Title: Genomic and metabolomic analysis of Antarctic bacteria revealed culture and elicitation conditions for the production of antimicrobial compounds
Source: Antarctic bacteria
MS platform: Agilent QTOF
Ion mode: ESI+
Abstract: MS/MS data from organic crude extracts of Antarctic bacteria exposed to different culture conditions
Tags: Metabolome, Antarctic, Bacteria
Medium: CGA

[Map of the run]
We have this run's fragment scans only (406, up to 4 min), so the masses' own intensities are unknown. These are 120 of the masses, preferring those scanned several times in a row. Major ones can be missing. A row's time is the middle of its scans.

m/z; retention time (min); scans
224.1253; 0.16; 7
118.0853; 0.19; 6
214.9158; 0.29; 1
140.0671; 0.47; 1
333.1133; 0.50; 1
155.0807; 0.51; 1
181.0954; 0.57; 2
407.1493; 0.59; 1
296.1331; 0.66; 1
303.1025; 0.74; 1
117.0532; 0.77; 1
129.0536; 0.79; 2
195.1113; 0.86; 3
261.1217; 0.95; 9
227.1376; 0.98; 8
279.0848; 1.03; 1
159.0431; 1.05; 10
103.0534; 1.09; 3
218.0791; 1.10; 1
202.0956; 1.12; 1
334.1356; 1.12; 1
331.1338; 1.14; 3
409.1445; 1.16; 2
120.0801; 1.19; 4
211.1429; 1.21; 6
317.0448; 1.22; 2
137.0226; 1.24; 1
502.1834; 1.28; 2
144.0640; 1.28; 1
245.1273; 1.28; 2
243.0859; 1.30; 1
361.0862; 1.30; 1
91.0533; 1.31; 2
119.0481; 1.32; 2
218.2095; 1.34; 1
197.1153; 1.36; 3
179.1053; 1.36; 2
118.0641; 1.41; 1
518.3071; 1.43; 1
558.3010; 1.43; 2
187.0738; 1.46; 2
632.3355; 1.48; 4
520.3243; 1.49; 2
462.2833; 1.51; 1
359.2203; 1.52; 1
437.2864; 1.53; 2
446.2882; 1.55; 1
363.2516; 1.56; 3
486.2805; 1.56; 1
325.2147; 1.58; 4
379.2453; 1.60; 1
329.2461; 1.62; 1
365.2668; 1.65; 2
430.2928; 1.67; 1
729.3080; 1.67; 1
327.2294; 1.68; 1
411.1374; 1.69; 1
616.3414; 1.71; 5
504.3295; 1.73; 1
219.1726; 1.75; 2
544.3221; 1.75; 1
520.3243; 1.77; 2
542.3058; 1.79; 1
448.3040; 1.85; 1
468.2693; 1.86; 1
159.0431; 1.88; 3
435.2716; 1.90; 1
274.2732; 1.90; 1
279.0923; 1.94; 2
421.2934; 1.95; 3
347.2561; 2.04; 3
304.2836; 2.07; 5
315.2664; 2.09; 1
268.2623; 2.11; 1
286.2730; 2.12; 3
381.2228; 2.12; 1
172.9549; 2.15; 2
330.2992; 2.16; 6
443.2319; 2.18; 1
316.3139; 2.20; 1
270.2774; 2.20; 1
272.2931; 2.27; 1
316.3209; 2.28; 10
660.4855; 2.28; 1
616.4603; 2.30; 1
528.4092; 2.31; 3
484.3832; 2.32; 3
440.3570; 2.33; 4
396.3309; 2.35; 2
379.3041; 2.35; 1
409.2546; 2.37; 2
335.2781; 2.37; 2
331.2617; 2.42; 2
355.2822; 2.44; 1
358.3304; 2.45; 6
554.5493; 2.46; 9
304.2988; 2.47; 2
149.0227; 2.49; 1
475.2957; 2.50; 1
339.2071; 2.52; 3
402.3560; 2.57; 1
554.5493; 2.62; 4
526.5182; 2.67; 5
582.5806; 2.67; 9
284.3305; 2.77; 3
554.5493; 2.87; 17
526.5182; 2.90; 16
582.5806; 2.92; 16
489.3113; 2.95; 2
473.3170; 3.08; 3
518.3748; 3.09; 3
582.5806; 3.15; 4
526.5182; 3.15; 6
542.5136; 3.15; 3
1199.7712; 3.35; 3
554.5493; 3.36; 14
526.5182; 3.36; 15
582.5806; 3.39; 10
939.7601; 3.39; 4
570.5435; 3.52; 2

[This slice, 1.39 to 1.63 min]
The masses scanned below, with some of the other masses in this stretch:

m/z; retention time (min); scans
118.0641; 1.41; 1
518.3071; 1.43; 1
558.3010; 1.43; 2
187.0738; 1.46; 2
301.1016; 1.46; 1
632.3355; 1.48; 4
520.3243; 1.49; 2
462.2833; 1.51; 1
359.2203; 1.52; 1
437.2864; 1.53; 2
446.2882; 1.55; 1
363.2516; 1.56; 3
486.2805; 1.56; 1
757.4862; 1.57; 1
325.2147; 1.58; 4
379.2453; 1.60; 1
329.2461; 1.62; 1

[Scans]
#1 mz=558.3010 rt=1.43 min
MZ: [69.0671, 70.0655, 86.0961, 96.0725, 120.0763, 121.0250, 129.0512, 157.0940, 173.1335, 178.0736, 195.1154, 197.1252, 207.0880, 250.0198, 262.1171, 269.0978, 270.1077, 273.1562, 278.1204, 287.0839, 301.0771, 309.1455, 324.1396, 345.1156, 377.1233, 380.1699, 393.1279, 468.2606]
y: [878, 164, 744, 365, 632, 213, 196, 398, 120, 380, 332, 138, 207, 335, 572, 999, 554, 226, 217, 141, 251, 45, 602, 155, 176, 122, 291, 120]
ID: Best ion formula, uncertain: C29H45NNaO8+. Another ion of the same compound would help confirm this.
Assigned peaks:
468.2606 = C24H38NO8+ (C5H7Na lost)
324.1396 = C14H23NNaO6+
309.1455 = C18H22NaO3+
270.1077 = C14H17NNaO3+
173.1335 = C13H17+
129.0512 = C4H10NaO3+
121.0250 = C5H6NaO2+
86.0961 = C5H12N+
70.0655 = C4H8N+

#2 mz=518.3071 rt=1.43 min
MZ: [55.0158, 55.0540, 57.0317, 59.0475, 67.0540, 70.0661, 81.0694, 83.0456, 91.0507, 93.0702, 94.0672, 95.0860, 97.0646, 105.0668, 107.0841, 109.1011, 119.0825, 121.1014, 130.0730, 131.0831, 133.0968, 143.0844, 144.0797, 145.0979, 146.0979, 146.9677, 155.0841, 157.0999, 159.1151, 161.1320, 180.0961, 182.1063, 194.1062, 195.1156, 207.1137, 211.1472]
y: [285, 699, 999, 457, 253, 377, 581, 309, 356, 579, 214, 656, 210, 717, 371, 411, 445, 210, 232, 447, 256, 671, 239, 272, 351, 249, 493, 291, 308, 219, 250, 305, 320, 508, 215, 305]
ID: Fragments with one fitting formula: 121.1014 C9H13+, 109.1011 C8H13+, 95.0860 C7H11+, 93.0702 C7H9+, 70.0661 C4H8N+, 59.0475 C3H7O+, 57.0317 C3H5O+, 55.0540 C4H7+. Possible markers: 70.0661 (proline immonium). Formula candidates: C27H45NNaO7+ 0.17. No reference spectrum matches.

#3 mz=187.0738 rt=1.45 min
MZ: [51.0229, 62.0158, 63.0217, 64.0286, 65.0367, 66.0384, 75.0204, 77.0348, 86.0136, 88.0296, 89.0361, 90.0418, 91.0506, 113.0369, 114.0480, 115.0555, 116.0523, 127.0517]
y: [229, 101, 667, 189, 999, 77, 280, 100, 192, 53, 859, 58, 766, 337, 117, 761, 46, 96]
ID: Best ion formula, uncertain: C12H11O2+. Another ion of the same compound would help confirm this. Much of the strong signal is not assigned to this ion.

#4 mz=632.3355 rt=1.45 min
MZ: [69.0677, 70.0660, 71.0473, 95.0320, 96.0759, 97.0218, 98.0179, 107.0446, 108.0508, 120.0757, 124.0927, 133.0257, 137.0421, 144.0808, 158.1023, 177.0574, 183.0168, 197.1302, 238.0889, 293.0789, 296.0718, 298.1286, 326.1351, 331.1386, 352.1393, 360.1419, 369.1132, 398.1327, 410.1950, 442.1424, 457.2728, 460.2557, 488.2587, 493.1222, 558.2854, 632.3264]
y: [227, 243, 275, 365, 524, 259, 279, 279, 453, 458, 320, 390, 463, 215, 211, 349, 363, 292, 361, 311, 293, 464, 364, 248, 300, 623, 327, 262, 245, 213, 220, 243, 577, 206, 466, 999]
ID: Fragments with one fitting formula: 144.0808 C10H10N+, 70.0660 C4H8N+. Possible markers: 70.0660 (proline immonium). No formula scored well. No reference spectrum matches.

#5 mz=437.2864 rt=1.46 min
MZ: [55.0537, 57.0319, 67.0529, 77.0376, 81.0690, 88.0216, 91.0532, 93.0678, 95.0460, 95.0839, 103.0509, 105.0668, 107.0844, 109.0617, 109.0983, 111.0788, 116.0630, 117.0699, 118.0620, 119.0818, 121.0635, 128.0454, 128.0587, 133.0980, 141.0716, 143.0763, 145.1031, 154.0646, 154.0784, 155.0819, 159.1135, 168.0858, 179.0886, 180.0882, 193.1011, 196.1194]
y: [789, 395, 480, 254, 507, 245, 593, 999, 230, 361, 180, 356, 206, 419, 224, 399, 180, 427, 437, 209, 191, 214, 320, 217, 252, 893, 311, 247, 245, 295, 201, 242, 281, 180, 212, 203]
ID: Composition C25H41O6+; not identified further. A better scan would help confirm this. Much of the strong signal is not assigned to this ion.

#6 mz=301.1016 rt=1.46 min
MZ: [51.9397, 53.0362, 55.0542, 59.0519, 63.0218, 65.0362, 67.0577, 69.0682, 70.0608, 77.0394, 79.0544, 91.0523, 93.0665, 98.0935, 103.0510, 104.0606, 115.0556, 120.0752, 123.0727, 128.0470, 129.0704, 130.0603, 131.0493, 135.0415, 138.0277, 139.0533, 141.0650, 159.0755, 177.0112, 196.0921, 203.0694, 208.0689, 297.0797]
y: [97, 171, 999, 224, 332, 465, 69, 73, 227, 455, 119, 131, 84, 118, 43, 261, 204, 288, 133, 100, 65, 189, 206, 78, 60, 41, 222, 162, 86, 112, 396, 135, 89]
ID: Fragments with one fitting formula: 79.0544 C6H7+, 69.0682 C5H9+, 55.0542 C4H7+. No formula scored well. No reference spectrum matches.

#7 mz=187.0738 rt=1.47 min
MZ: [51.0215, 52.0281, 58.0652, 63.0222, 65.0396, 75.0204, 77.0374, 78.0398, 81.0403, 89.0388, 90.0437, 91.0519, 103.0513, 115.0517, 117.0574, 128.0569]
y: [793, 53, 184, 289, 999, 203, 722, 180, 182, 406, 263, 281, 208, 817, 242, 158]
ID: Best ion formula, uncertain: C12H11O2+.
Assigned peaks:
89.0388 = C7H5+ (C5H6O2 lost)
77.0374 = C6H5+
65.0396 = C5H5+
63.0222 = C5H3+
51.0215 = C4H3+

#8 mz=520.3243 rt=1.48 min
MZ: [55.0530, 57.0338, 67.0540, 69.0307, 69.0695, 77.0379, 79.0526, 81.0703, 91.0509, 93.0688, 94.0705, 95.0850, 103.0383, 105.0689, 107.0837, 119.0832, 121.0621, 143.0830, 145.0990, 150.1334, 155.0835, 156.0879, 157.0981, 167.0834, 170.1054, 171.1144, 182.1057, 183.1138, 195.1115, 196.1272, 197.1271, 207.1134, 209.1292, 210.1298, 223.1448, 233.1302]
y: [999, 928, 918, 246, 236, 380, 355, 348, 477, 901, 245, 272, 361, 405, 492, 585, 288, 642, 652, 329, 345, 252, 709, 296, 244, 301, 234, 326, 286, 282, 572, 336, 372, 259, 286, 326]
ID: Best ion formula, uncertain: C29H46NO7+. Another ion of the same compound would help confirm this.

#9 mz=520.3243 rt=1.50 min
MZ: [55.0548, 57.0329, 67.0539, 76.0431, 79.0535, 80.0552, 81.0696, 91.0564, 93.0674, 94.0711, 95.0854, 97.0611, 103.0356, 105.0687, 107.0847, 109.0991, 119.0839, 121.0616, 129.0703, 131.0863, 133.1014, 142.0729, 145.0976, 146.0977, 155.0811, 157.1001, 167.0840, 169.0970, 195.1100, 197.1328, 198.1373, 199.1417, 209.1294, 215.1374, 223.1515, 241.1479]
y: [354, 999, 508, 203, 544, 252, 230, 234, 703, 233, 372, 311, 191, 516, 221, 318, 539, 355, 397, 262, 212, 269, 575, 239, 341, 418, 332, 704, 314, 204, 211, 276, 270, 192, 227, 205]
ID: Best ion formula, uncertain: C29H46NO7+.
Assigned peaks:
223.1515 = C10H23O5+
197.1328 = C15H17+
167.0840 = C13H11+
157.1001 = C12H13+
133.1014 = C10H13+
131.0863 = C10H11+
129.0703 = C10H9+
119.0839 = C9H11+
107.0847 = C8H11+
105.0687 = C8H9+
95.0854 = C7H11+
81.0696 = C6H9+
79.0535 = C6H7+
67.0539 = C5H7+
57.0329 = C3H5O+
55.0548 = C4H7+

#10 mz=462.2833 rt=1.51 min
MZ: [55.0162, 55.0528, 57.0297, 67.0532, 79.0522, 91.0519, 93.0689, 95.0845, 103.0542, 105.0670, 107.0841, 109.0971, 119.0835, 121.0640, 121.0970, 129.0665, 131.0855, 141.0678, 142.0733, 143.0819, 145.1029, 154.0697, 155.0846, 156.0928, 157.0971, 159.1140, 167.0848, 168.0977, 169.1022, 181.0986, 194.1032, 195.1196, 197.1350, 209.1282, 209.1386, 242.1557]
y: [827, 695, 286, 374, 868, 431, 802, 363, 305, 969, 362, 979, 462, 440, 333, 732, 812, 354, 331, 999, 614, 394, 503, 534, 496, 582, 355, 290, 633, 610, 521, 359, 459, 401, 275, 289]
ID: Composition C26H40NO6+; not identified further.

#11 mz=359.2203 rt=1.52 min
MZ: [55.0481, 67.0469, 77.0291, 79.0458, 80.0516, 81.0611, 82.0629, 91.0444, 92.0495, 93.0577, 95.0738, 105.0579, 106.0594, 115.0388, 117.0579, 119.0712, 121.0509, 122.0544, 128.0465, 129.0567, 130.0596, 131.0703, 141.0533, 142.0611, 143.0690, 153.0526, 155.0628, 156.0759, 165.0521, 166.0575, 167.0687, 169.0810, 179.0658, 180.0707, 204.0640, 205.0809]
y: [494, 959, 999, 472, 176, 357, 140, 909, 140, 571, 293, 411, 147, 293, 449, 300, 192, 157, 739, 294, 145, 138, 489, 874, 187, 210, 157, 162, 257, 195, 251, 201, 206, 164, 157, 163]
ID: Composition C22H31O4+; not identified further. A better scan would help confirm this. Much of the strong signal is not assigned to this ion.

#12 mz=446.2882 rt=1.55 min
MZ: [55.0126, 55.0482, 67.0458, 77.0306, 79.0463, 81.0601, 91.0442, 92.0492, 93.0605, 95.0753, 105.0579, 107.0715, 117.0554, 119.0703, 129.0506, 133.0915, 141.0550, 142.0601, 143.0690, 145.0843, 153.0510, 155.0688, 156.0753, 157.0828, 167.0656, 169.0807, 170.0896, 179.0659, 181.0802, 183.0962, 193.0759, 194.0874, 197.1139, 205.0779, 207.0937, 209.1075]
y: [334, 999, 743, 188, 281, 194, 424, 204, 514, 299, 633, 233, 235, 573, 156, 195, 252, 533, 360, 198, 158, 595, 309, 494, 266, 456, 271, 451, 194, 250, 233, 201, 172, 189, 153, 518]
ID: Best ion formula, uncertain: C26H40NO5+. A better scan would help confirm this. Much of the strong signal is not assigned to this ion.

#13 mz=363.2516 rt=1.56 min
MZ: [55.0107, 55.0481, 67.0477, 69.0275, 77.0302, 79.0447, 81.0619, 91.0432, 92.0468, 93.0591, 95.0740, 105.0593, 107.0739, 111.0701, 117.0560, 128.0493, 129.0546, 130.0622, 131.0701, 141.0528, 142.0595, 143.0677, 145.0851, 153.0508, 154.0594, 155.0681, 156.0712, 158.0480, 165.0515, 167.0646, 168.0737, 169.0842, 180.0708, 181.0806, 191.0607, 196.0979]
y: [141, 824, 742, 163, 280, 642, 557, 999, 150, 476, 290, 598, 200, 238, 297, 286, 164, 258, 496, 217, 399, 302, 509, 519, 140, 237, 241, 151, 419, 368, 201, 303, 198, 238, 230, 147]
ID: Fragments with one fitting formula: 128.0493 C9H6N+. No formula scored well. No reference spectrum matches.

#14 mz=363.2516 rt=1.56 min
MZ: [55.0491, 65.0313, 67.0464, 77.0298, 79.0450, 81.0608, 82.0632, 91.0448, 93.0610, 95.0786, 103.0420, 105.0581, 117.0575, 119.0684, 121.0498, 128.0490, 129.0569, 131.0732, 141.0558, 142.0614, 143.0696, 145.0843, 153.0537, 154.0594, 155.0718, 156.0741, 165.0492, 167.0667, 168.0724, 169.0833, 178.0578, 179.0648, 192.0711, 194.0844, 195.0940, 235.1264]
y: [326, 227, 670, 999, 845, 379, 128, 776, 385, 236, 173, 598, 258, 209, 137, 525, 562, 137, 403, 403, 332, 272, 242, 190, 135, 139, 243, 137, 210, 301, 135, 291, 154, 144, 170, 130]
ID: Composition C22H35O4+; not identified further. A better scan would help confirm this. Much of the strong signal is not assigned to this ion.

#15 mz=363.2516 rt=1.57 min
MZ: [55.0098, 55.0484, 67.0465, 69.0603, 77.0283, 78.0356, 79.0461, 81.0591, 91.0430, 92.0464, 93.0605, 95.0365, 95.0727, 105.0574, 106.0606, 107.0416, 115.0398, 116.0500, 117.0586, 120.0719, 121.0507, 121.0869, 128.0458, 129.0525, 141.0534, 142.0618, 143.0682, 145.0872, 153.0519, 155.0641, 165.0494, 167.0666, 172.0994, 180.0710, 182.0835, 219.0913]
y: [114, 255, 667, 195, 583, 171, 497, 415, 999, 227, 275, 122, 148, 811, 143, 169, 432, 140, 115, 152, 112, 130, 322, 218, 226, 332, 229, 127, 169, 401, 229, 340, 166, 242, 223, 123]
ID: Composition C22H35O4+; not identified further. A better scan would help confirm this. Much of the strong signal is not assigned to this ion.

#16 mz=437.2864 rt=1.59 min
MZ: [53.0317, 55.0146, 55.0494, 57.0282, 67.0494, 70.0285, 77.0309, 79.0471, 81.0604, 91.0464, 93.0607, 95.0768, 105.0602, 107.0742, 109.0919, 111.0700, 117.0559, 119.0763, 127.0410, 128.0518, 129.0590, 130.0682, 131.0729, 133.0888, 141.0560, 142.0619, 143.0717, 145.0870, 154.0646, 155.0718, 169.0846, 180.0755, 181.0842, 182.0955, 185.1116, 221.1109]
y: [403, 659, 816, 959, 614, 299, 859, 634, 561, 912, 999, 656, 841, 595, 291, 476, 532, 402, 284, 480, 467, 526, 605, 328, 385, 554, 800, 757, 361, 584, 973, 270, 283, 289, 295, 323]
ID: Best ion formula, uncertain: C25H41O6+. A better scan would help confirm this. Much of the strong signal is not assigned to this ion.

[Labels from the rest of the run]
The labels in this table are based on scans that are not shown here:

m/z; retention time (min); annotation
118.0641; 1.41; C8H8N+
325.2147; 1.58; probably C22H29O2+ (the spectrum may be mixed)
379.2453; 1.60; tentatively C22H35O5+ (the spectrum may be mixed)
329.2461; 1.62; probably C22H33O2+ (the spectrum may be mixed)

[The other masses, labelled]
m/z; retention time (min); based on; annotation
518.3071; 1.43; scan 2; not assigned
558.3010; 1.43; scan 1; tentatively C29H45NNaO8+
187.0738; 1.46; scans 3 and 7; tentatively C12H11O2+ (the spectrum may be mixed)
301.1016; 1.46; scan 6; not assigned
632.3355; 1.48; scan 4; not assigned
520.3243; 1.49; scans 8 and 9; tentatively C29H46NO7+
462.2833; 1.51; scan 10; probably C26H40NO6+
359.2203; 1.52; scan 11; probably C22H31O4+ (the spectrum may be mixed)
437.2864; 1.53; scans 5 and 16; probably C25H41O6+ (the spectrum may be mixed)
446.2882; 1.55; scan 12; tentatively C26H40NO5+ (the spectrum may be mixed)
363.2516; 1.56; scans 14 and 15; probably C22H35O4+ (the spectrum may be mixed)
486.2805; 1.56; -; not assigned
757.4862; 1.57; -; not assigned